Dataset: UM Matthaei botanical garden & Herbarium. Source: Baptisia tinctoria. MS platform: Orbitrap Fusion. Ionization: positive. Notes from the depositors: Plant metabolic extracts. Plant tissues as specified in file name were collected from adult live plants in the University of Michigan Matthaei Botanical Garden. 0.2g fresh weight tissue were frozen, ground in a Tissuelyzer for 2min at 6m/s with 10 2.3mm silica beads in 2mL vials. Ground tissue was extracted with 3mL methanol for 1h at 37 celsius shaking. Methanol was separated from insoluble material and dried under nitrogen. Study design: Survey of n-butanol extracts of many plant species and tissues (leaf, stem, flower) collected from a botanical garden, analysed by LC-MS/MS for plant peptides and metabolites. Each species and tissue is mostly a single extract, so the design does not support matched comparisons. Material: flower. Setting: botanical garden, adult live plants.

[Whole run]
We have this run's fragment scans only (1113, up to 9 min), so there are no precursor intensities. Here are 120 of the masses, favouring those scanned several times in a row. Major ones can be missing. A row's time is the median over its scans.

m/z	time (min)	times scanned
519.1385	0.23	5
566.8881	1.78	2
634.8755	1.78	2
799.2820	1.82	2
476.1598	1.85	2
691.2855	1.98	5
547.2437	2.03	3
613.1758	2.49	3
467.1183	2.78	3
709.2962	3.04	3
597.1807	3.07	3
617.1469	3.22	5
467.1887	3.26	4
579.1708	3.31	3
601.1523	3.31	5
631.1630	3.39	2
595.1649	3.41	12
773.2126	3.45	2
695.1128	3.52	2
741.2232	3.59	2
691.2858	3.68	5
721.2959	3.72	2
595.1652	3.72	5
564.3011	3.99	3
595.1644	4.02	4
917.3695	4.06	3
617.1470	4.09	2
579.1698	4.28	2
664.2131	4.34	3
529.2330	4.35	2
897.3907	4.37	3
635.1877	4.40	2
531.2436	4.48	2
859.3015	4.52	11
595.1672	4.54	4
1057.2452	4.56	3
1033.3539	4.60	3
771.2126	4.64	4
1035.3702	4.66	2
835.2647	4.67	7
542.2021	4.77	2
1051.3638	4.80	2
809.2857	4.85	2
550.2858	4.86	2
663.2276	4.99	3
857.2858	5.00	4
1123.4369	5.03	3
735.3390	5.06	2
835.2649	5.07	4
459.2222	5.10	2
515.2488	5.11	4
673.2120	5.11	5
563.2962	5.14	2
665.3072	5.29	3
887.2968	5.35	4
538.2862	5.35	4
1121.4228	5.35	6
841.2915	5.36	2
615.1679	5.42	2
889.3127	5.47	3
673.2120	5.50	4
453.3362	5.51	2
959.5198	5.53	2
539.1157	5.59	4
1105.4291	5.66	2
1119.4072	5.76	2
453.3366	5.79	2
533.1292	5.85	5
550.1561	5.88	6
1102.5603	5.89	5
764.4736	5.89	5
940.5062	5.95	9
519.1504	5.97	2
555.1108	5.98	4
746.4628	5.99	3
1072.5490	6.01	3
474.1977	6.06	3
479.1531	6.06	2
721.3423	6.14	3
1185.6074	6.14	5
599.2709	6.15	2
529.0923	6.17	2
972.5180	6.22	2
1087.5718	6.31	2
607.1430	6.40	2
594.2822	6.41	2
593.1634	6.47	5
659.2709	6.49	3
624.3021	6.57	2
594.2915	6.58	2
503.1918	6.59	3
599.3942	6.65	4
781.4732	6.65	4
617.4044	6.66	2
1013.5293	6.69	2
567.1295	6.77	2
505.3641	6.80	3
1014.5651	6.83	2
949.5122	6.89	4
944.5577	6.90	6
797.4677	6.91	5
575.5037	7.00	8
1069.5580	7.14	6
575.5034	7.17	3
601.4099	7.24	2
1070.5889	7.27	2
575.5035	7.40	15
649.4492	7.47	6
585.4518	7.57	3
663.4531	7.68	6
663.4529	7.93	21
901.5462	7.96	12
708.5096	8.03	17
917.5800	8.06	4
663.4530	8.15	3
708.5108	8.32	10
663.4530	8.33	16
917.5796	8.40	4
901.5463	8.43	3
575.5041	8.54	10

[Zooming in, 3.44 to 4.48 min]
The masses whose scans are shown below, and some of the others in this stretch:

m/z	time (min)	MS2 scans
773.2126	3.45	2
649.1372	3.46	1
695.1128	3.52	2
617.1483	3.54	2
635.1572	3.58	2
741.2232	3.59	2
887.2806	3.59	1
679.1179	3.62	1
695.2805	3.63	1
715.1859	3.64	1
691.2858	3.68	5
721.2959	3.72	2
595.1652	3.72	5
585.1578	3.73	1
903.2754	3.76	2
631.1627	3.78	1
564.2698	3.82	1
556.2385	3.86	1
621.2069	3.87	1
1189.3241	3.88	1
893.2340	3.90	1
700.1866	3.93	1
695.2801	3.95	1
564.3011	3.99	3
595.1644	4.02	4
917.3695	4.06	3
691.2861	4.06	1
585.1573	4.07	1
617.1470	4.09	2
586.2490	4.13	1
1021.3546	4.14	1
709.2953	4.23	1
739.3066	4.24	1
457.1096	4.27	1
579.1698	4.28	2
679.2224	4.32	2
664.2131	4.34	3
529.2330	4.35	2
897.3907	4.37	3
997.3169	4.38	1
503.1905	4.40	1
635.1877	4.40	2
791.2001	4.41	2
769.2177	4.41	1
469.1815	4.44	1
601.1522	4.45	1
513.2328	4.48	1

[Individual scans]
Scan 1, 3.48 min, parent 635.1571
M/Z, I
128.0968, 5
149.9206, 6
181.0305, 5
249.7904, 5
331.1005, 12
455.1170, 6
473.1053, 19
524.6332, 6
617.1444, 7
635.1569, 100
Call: The ion is C27H32NaO16+.

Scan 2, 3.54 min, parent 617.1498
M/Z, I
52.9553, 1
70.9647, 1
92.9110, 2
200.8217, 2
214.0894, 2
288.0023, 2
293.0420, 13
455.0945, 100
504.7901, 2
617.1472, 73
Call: Ion C27H30NaO15+, likely [M+Na]+ of C27H30O15; structure open. This scan alone may not settle the call.
Fragment ions:
  293.0420 = C15H10NaO5+
  455.0945 = C21H20NaO10+
  617.1472 = C27H30NaO15+ (precursor)
Structure candidates for C27H30O15 [M+Na]+, most likely first:
  0.08 Oroxin B, O=c1cc(-c2ccccc2)oc2cc(OC3OC(COC4OC(CO)C(O)C(O)C4O)C(O)C(O)C3O)c(O)c(O)c12
  0.03 genistin 7-gentiobioside, O=c1c(-c2ccc(O)cc2)coc2cc(OC3OC(COC4OC(CO)C(O)C(O)C4O)C(O)C(O)C3O)cc(O)c12
  0.89 not listed

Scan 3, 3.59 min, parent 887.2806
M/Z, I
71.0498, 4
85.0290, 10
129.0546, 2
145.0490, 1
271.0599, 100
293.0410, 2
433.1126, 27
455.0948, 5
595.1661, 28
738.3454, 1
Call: Ion C39H51O23+, likely [M+H]+ of C39H50O23; structure open.
Fragment ions:
  71.0498 = C4H7O+
  85.0290 = C4H5O2+
  271.0599 = C15H11O5+
  433.1126 = C21H21O10+
  595.1661 = C27H31O15+
Structure candidates for C39H50O23 [M+H]+, most likely first:
  0.06 CC1OC(OCC2OC(Oc3cc(O)c4c(=O)cc(-c5ccc(OC6OC(CO)C(O)C(O)C6O)cc5)oc4c3)C(OC3OC(C)C(O)C(O)C3O)C(O)C2O)C(O)C(O)C1O (in silico)
  0.05 CC1OC(OCC2OC(Oc3ccc(-c4cc(=O)c5c(O)cc(OC6OC(CO)C(O)C(O)C6OC6OC(C)C(O)C(O)C6O)cc5o4)cc3)C(O)C(O)C2O)C(O)C(O)C1O (in silico)
  0.04 CC1OC(OCC2OC(Oc3ccc(-c4cc(=O)c5c(O)cc(OC6OC(COC7OC(C)C(O)C(O)C7O)C(O)C(O)C6O)cc5o4)cc3)C(O)C(O)C2O)C(O)C(O)C1O (in silico)
  0.85 not listed

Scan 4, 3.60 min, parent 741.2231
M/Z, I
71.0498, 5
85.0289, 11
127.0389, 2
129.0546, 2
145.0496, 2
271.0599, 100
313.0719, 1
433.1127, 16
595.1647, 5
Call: Level 3: related to the [M+H]+ ion of Kaempferol 3-O-neohesperidoside 7-O-glucoside, CC1OC(OC2C(Oc3c(-c4ccc(O)cc4)oc4cc(OC5OC(CO)C(O)C(O)C5O)cc(O)c4c3=O)OC(CO)C(O)C2O)C(O)C(O)C1O, with -O (-15.9949 Da). So [M+H]+ of C33H40O19. Suggests one oxygen fewer (a deoxy form).
Fragment ions:
  71.0498 = C4H7O+
  85.0289 = C4H5O2+
  129.0546 = C6H9O3+
  145.0496 = C6H9O4+
  271.0599 = C15H11O5+
  433.1127 = C21H21O10+
  595.1647 = C27H31O15+

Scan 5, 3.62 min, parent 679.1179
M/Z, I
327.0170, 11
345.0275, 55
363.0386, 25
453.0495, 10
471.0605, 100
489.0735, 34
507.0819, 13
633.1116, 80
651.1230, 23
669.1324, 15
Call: Precursor loses CO to 651.1230, CH2O2 to 633.1116. Formula candidates: C20H32NaO24+, score 0.12.

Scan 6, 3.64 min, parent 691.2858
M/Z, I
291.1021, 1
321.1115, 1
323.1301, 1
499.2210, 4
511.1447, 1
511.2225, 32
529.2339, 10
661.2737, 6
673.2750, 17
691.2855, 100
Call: Precursor loses H2O to 673.2750, C6H10O5 to 529.2339, C6H12O6 to 511.2225. Formula candidates: C37H43N2O11+, score 0.75. The first would be C37H42N2O11 as [M+H]+. Under C37H43N2O11+: peaks explained: 673.2750 C37H41N2O10+, 661.2737 C36H41N2O10+, 529.2339 C31H33N2O6+, 511.2225 C31H31N2O5+.

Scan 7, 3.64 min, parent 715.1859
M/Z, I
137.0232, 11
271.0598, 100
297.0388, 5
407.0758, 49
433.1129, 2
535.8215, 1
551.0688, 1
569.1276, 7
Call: Ion C34H35O17+, likely [M+H]+ of C34H34O17; structure open.
Fragment ions:
  137.0232 = C7H5O3+
  271.0598 = C15H11O5+
  297.0388 = C16H9O6+
  407.0758 = C22H15O8+
  569.1276 = C28H25O13+

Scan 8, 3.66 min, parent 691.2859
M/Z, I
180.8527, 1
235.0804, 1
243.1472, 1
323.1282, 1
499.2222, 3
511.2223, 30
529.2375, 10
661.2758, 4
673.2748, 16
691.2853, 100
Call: Precursor loses H2O to 673.2748, CH2O to 661.2758, C6H12O6 to 511.2223.

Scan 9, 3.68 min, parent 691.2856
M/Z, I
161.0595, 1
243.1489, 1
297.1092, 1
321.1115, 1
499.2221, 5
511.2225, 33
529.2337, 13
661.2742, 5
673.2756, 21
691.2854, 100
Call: Precursor loses H2O to 673.2756, CH2O to 661.2742, C6H10O5 to 529.2337, C6H12O6 to 511.2225. Formula candidates: C37H43N2O11+, score 0.68. The first would be C37H42N2O11 as [M+H]+. Under C37H43N2O11+: fragment formulas: 673.2756 C37H41N2O10+, 661.2742 C36H41N2O10+, 529.2337 C31H33N2O6+, 511.2225 C31H31N2O5+, 499.2221 C30H31N2O5+.

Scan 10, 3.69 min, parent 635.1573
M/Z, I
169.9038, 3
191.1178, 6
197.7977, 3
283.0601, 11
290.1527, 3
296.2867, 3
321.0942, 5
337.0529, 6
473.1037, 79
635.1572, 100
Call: Ion C27H32NaO16+, likely [M+Na]+ of C27H32O16; structure open.

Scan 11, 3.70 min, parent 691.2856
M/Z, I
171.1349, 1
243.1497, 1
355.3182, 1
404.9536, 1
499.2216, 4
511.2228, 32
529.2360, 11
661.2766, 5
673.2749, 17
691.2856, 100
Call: Precursor loses H2O to 673.2749, CH2O to 661.2766, C6H12O6 to 511.2228. Formula candidates: C37H43N2O11+, score 0.73. The first would be C37H42N2O11 as [M+H]+. Under C37H43N2O11+: fragments: 673.2749 C37H41N2O10+, 661.2766 C36H41N2O10+, 529.2360 C36H33O4+, 511.2228 C31H31N2O5+, 499.2216 C30H31N2O5+.

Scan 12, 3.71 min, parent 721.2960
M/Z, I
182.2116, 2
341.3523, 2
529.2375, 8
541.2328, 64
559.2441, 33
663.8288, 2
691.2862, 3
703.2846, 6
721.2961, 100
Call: Best ion formula, uncertain: C38H45N2O12+.
Fragment ions:
  529.2375 = C36H33O4+
  541.2328 = C32H33N2O6+
  559.2441 = C32H35N2O7+
  691.2862 = C37H43N2O11+ (loss of CH2O)
  703.2846 = C38H43N2O11+ (loss of H2O)
  721.2961 = C38H45N2O12+ (precursor)

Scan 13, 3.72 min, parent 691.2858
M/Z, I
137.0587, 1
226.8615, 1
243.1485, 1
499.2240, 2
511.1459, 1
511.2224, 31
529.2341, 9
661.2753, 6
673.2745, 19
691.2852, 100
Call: Precursor loses H2O to 673.2745, CH2O to 661.2753, C6H10O5 to 529.2341, C6H12O6 to 511.2224. Formula candidates: C37H43N2O11+, score 0.66. The first would be C37H42N2O11 as [M+H]+. Under C37H43N2O11+: assigned product ions: 673.2745 C37H41N2O10+, 661.2753 C36H41N2O10+, 529.2341 C31H33N2O6+, 511.2224 C31H31N2O5+, 499.2240 C30H31N2O5+, 243.1485 C15H19N2O+.

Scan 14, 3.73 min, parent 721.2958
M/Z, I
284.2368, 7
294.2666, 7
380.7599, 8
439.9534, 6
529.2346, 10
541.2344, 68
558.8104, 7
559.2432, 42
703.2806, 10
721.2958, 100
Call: Best ion formula, uncertain: C38H45N2O12+.
Fragment ions:
  284.2368 = C20H30N+
  529.2346 = C31H33N2O6+
  541.2344 = C32H33N2O6+
  559.2432 = C32H35N2O7+
  721.2958 = C38H45N2O12+ (precursor)

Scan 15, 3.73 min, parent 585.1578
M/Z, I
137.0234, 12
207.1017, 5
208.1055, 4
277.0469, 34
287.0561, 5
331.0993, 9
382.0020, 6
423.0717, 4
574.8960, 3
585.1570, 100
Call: Best ion formula, uncertain: C27H30NaO13+.
Fragment ions:
  137.0234 = C7H5O3+
  207.1017 = C12H15O3+
  277.0469 = C15H10NaO4+
  331.0993 = C12H20NaO9+
  585.1570 = C27H30NaO13+ (precursor)
Structure candidates for C27H30O13 [M+Na]+, most likely first:
  0.20 CC1OC(OCC2OC(Oc3ccc(-c4coc5cc(O)ccc5c4=O)cc3)C(O)C(O)C2O)C(O)C(O)C1O
  0.10 CC1OC(OCC2OC(Oc3ccc4c(=O)c(-c5ccc(O)cc5)coc4c3)C(O)C(O)C2O)C(O)C(O)C1O
  0.08 CC1OC(OC2C(Oc3cc(O)c4c(=O)cc(-c5ccccc5)oc4c3)OC(CO)C(O)C2O)C(O)C(O)C1O
  0.62 not listed

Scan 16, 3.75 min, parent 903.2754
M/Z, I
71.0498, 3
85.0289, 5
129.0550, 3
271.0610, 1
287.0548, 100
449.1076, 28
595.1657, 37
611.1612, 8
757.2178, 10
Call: Ion C39H51O24+, likely [M+H]+ of C39H50O24; structure open.
Fragment ions:
  85.0289 = C4H5O2+
  287.0548 = C15H11O6+
  449.1076 = C21H21O11+
  595.1657 = C27H31O15+
  611.1612 = C27H31O16+
  757.2178 = C33H41O20+

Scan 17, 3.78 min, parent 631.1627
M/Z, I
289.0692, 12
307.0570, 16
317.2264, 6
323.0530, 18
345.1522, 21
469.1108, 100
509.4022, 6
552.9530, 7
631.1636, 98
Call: Ion C28H32NaO15+, likely [M+Na]+ of C28H32O15; structure open.
Fragment ions:
  289.0692 = C13H14NaO6+
  307.0570 = C16H12NaO5+
  323.0530 = C16H12NaO6+
  469.1108 = C22H22NaO10+
  631.1636 = C28H32NaO15+ (precursor)
Structure candidates for C28H32O15 [M+Na]+, most likely first:
  0.16 COc1ccc(-c2coc3c(OC4OC(CO)C(O)C(O)C4O)c(OC4OC(CO)C(O)C(O)C4O)ccc3c2=O)cc1
  0.04 COc1cc(-c2coc3cc(OC4OC(CO)C(O)C(O)C4O)ccc3c2=O)ccc1OC1OC(CO)C(O)C(O)C1O
  0.80 not listed

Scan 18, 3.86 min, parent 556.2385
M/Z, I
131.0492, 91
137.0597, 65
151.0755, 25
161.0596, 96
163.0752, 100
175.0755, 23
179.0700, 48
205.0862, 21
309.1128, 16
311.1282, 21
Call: [M+NH4]+ of C26H34O12; a weak lead is COc1cc(C(OC2OC(CO)C(O)C(O)C2O)C(CO)Oc2ccc(C=CCO)cc2OC)ccc1O or something close to it.
Fragment ions:
  131.0492 = C9H7O+
  137.0597 = C8H9O2+
  151.0755 = C9H11O2+
  161.0596 = C10H9O2+
  163.0752 = C10H11O2+
  175.0755 = C11H11O2+
  179.0700 = C10H11O3+
  205.0862 = C12H13O3+

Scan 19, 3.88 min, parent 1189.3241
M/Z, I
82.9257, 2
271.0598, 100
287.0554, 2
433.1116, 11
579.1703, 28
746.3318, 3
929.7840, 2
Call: Best ion formula, uncertain: C54H61O30+.
Fragment ions:
  271.0598 = C15H11O5+
  433.1116 = C21H21O10+

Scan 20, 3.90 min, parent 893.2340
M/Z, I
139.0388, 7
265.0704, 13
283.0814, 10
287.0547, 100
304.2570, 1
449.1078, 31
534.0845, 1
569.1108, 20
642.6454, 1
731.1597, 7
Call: Ion C40H45O23+, likely [M+H]+ of C40H44O23; structure open.
Fragment ions:
  139.0388 = C7H7O3+
  265.0704 = C13H13O6+
  283.0814 = C13H15O7+
  287.0547 = C15H11O6+
  449.1078 = C21H21O11+
  731.1597 = C37H31O16+

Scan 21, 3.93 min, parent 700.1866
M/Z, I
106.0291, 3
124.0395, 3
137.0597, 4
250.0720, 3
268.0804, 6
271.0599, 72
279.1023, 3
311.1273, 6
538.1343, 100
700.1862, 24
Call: The ion is C33H34NO16+.
Fragment ions:
  137.0597 = C8H9O2+
  271.0599 = C15H11O5+
  311.1273 = C19H19O4+
  538.1343 = C27H24NO11+
  700.1862 = C33H34NO16+ (precursor)

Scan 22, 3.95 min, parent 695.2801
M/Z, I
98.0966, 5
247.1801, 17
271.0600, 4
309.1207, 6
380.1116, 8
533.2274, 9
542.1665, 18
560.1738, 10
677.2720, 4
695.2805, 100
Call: Precursor loses C6H10O5 to 533.2274. Low-mass fragments fit 98.0966 C6H12N+.

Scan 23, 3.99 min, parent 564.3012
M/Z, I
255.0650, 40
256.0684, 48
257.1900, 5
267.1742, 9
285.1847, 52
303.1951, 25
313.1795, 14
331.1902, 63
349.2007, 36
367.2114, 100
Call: Ion C26H46NO12+, likely [M+NH4]+ of C26H42O12; structure open. Likely class: Prenol lipids.
Fragment ions:
  255.0650 = C15H11O4+
  257.1900 = C18H25O+
  267.1742 = C19H23O+
  285.1847 = C19H25O2+
  303.1951 = C19H27O3+
  367.2114 = C20H31O6+

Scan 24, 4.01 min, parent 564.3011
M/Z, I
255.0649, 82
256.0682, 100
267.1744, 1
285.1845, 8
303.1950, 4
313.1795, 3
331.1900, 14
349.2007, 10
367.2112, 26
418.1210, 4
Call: The ion is C26H46NO12+. This scan alone may not settle the call.

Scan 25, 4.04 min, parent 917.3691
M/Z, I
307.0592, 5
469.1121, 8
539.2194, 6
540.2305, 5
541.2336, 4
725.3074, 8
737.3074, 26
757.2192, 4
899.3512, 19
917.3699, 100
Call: Best ion formula, uncertain: C46H58N2NaO16+. This ion alone may not settle the call.
Fragment ions:
  307.0592 = C18H11O5+
  469.1121 = C24H21O10+
  757.2192 = C37H38N2NaO14+
  917.3699 = C46H58N2NaO16+ (precursor)

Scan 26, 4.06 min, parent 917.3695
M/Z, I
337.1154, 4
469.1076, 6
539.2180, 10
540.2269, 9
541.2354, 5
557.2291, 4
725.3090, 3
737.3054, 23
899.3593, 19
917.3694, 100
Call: Best ion formula, uncertain: C46H58N2NaO16+. This ion alone may not settle the call.
Fragment ions:
  337.1154 = C17H18N2NaO4+
  540.2269 = C20H39NNaO14+
  737.3054 = C40H46N2NaO10+
  899.3593 = C46H56N2NaO15+ (loss of H2O)
  917.3694 = C46H58N2NaO16+ (precursor)

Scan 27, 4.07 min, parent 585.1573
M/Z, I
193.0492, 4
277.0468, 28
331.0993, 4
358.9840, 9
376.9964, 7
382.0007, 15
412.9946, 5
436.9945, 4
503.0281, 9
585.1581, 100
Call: Best ion formula, uncertain: C27H30NaO13+.

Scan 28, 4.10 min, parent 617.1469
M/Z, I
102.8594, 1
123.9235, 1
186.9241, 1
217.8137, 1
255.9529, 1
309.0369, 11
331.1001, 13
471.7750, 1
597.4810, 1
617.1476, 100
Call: [M+Na]+ of C27H30O15; a weak lead is Kaempferol-7-O-neohesperidoside, CC1OC(OC2C(Oc3cc(O)c4c(=O)c(O)c(-c5ccc(O)cc5)oc4c3)OC(CO)C(O)C2O)C(O)C(O)C1O or something close to it.
Fragment ions:
  309.0369 = C15H10NaO6+
  331.1001 = C12H20NaO9+
  617.1476 = C27H30NaO15+ (precursor)
Structure candidates for C27H30O15 [M+Na]+, most likely first:
  0.49 Kaempferol-7-O-neohesperidoside, CC1OC(OC2C(Oc3cc(O)c4c(=O)c(O)c(-c5ccc(O)cc5)oc4c3)OC(CO)C(O)C2O)C(O)C(O)C1O
  0.16 Datiscetin-3-O-rutinoside, CC1OC(OCC2OC(Oc3c(-c4ccccc4O)oc4cc(O)cc(O)c4c3=O)C(O)C(O)C2O)C(O)C(O)C1O
  0.13 CC1OC(Oc2cc(O)c3c(=O)c(O)c(-c4ccc(O)cc4)oc3c2)C(O)C(OC2OC(CO)C(O)C(O)C2O)C1O
  0.05 CC1OC(OCC2OC(Oc3cc(O)cc4oc(-c5ccc(O)cc5)c(O)c(=O)c34)C(O)C(O)C2O)C(O)C(O)C1O
  0.17 not listed

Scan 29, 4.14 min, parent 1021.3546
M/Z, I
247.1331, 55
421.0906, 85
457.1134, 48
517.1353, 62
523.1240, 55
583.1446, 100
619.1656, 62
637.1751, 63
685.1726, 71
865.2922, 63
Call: Ion C48H61O24+, likely [M+H]+ of C48H60O24; structure open.
Fragment ions:
  247.1331 = C15H19O3+
  421.0906 = C23H17O8+
  457.1134 = C23H21O10+
  517.1353 = C25H25O12+
  583.1446 = C29H27O13+
  619.1656 = C29H31O15+
  637.1751 = C29H33O16+

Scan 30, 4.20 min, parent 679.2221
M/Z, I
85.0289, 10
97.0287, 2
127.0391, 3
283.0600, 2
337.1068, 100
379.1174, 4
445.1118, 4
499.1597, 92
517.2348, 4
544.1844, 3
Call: [M+H]+ of C32H38O16; a weak lead is Luteone 4',7-O-diglucoside, CC(C)=CCc1c(OC2OC(CO)C(O)C(O)C2O)cc2occ(-c3ccc(OC4OC(CO)C(O)C(O)C4O)cc3O)c(=O)c2c1O or something close to it.
Fragment ions:
  85.0289 = C4H5O2+
  337.1068 = C20H17O5+
  445.1118 = C22H21O10+
  499.1597 = C26H27O10+

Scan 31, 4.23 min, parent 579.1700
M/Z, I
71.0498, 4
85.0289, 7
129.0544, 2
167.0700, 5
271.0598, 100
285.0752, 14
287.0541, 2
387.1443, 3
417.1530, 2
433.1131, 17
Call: [M+H]+ of C27H30O14; a weak lead is Isorhoifolin, CC1OC(OCC2OC(Oc3cc(O)c4c(=O)cc(-c5ccc(O)cc5)oc4c3)C(O)C(O)C2O)C(O)C(O)C1O or something close to it.
Fragment ions:
  71.0498 = C4H7O+
  85.0289 = C4H5O2+
  167.0700 = C9H11O3+
  271.0598 = C15H11O5+
  285.0752 = C16H13O5+
  433.1131 = C21H21O10+

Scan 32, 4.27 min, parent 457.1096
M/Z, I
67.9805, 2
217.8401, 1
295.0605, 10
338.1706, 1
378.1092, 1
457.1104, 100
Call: Best ion formula, uncertain: C21H22NaO10+. May be an in-source fragment.
Fragment ions:
  295.0605 = C17H11O5+
  457.1104 = C21H22NaO10+ (precursor)

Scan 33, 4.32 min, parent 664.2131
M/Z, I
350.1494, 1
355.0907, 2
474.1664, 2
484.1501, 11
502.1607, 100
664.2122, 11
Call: Precursor loses C6H10O5 to 502.1607, C6H12O6 to 484.1501.

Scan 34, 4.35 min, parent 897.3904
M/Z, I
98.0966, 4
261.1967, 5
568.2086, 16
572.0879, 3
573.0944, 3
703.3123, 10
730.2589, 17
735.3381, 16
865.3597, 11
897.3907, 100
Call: Precursor loses C6H10O5 to 735.3381. Low-mass fragments fit 98.0966 C6H12N+.

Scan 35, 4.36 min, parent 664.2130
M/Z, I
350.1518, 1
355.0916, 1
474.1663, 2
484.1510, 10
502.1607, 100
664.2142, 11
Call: Precursor loses C6H10O5 to 502.1607, C6H12O6 to 484.1510.

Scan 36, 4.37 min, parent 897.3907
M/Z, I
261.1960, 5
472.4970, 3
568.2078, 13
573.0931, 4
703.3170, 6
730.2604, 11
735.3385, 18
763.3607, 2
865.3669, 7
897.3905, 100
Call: Precursor loses CH4O to 865.3669, C6H10O5 to 735.3385.

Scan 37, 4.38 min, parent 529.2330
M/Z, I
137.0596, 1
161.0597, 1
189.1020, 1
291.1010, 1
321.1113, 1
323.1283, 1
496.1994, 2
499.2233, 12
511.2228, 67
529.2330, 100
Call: Best ion formula, uncertain: C31H33N2O6+.
Fragment ions:
  499.2233 = C30H31N2O5+ (loss of CH2O)
  511.2228 = C31H31N2O5+ (loss of H2O)
  529.2330 = C31H33N2O6+ (precursor)

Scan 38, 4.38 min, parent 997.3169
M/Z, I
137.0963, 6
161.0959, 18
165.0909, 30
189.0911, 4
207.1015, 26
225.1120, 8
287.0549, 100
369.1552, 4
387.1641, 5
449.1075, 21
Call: [M+H-2H2O]+ of C45H60O27; a weak lead is CC1OC(OCC2OC(Oc3c(-c4ccc(O)cc4)oc4cc(OC5OC(C)C(O)C(O)C5O)cc(O)c4c3=O)C(OC3OC(C)C(O)C(OC4OC(C)C(O)C(O)C4O)C3O)C(O)C2O)C(O)C(O)C1O or something close to it.
Fragment ions:
  137.0963 = C9H13O+
  161.0959 = C11H13O+
  165.0909 = C10H13O2+
  207.1015 = C12H15O3+
  225.1120 = C12H17O4+
  287.0549 = C15H11O6+
  387.1641 = C18H27O9+
  449.1075 = C21H21O11+

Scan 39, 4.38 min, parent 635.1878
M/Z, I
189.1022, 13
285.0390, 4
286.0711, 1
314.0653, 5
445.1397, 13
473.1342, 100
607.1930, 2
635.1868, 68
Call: Best ion formula, uncertain: C35H32NaO10+. This ion alone may not settle the call.

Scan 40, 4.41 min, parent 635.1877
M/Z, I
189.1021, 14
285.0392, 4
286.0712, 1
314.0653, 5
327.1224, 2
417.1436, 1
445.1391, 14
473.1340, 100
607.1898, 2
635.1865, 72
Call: Best ion formula, uncertain: C35H32NaO10+. This ion alone may not settle the call.

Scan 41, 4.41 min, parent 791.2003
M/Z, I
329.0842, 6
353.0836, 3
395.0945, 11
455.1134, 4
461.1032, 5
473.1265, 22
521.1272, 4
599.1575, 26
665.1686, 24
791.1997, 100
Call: Ion C34H40NaO20+, likely [M+Na]+ of C34H40O20; structure open.
Fragment ions:
  329.0842 = C12H18NaO9+
  353.0836 = C14H18NaO9+
  395.0945 = C16H20NaO10+
  473.1265 = C18H26NaO13+
  521.1272 = C22H26NaO13+
  599.1575 = C24H32NaO16+
  665.1686 = C28H34NaO17+
  791.1997 = C34H40NaO20+ (precursor)

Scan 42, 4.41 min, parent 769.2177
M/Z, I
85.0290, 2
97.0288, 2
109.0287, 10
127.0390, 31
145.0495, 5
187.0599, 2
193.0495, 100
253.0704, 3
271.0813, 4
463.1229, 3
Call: Appears at about the same time as scan 41, and the two masses fit one molecule, C34H40O20, as [M+Na]+ there and [M+H]+ here. The ion is then C34H41O20+.
Fragment ions:
  109.0287 = C6H5O2+
  127.0390 = C6H7O3+
  145.0495 = C6H9O4+
  193.0495 = C10H9O4+
  271.0813 = C12H15O7+

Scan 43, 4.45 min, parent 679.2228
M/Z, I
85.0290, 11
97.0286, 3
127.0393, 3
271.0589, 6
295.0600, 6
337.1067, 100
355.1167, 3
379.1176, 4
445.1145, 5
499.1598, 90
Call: [M+H]+ of C32H38O16; a weak lead is Luteone 4',7-O-diglucoside, CC(C)=CCc1c(OC2OC(CO)C(O)C(O)C2O)cc2occ(-c3ccc(OC4OC(CO)C(O)C(O)C4O)cc3O)c(=O)c2c1O or something close to it.
Fragment ions:
  85.0290 = C4H5O2+
  295.0600 = C17H11O5+
  337.1067 = C20H17O5+
  499.1598 = C26H27O10+

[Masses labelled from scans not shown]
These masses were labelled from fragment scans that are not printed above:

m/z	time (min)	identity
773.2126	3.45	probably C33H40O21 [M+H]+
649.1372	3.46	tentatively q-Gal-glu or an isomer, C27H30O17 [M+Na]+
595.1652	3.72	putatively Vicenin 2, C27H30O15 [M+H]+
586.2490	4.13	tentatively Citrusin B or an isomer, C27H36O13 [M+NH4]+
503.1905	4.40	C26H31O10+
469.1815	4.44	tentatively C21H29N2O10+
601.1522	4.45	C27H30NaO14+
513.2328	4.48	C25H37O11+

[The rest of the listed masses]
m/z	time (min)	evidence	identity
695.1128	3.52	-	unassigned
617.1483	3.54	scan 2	probably C27H30O15 [M+Na]+
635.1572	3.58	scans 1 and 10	probably C27H32O16 [M+Na]+
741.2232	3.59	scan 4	probably C33H40O19 [M+H]+
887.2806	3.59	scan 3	probably C39H50O23 [M+H]+
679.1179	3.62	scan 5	unassigned
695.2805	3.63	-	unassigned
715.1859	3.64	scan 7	probably C34H34O17 [M+H]+
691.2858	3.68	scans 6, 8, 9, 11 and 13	unassigned
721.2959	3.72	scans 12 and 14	tentatively C38H45N2O12+
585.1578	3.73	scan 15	tentatively C27H30NaO13+
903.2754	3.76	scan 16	probably C39H50O24 [M+H]+
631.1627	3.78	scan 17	probably C28H32O15 [M+Na]+
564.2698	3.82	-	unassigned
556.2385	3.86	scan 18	tentatively COc1cc(C(OC2OC(CO)C(O)C(O)C2O)C(CO)Oc2ccc(C=CCO)cc2OC)ccc1O or an isomer, C26H34O12 [M+NH4]+
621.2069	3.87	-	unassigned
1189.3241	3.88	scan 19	tentatively C54H61O30+
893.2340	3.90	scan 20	probably C40H44O23 [M+H]+
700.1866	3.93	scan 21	C33H34NO16+
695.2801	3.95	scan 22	unassigned
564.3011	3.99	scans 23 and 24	probably C26H42O12 [M+NH4]+
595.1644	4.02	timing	probably [M+H]+ of the molecule that gives 617.1470 (tentatively Kaempferol-7-O-neohesperidoside or an isomer)
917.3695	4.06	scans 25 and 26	tentatively C46H58N2NaO16+
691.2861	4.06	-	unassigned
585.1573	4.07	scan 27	tentatively C27H30NaO13+
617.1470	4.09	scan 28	tentatively Kaempferol-7-O-neohesperidoside or an isomer, C27H30O15 [M+Na]+
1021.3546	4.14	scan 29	probably C48H60O24 [M+H]+
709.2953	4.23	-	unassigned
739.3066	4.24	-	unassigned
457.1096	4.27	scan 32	tentatively C21H22NaO10+
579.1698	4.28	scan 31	tentatively Isorhoifolin or an isomer, C27H30O14 [M+H]+
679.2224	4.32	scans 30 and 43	tentatively Luteone 4',7-O-diglucoside or an isomer, C32H38O16 [M+H]+
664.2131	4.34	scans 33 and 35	unassigned
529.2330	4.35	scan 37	tentatively C31H33N2O6+
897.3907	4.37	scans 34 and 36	unassigned
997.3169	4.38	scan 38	tentatively CC1OC(OCC2OC(Oc3c(-c4ccc(O)cc4)oc4cc(OC5OC(C)C(O)C(O)C5O)cc(O)c4c3=O)C(OC3OC(C)C(O)C(OC4OC(C)C(O)C(O)C4O)C3O)C(O)C2O)C(O)C(O)C1O or an isomer, C45H60O27 [M+H-2H2O]+
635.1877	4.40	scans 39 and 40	tentatively C35H32NaO10+
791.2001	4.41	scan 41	probably C34H40O20 [M+Na]+
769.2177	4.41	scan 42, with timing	probably [M+H]+ of the molecule that gives 791.2001 (C34H40O20)

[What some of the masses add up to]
- At 4.09 min, 2 masses probably come from one molecule, tentatively Kaempferol-7-O-neohesperidoside or an isomer (C27H30O15): 617.1470 [M+Na]+ and 595.1644 [M+H]+.
- At 4.41 min, 2 masses probably come from one molecule, C34H40O20: 791.2001 [M+Na]+ and 769.2177 [M+H]+.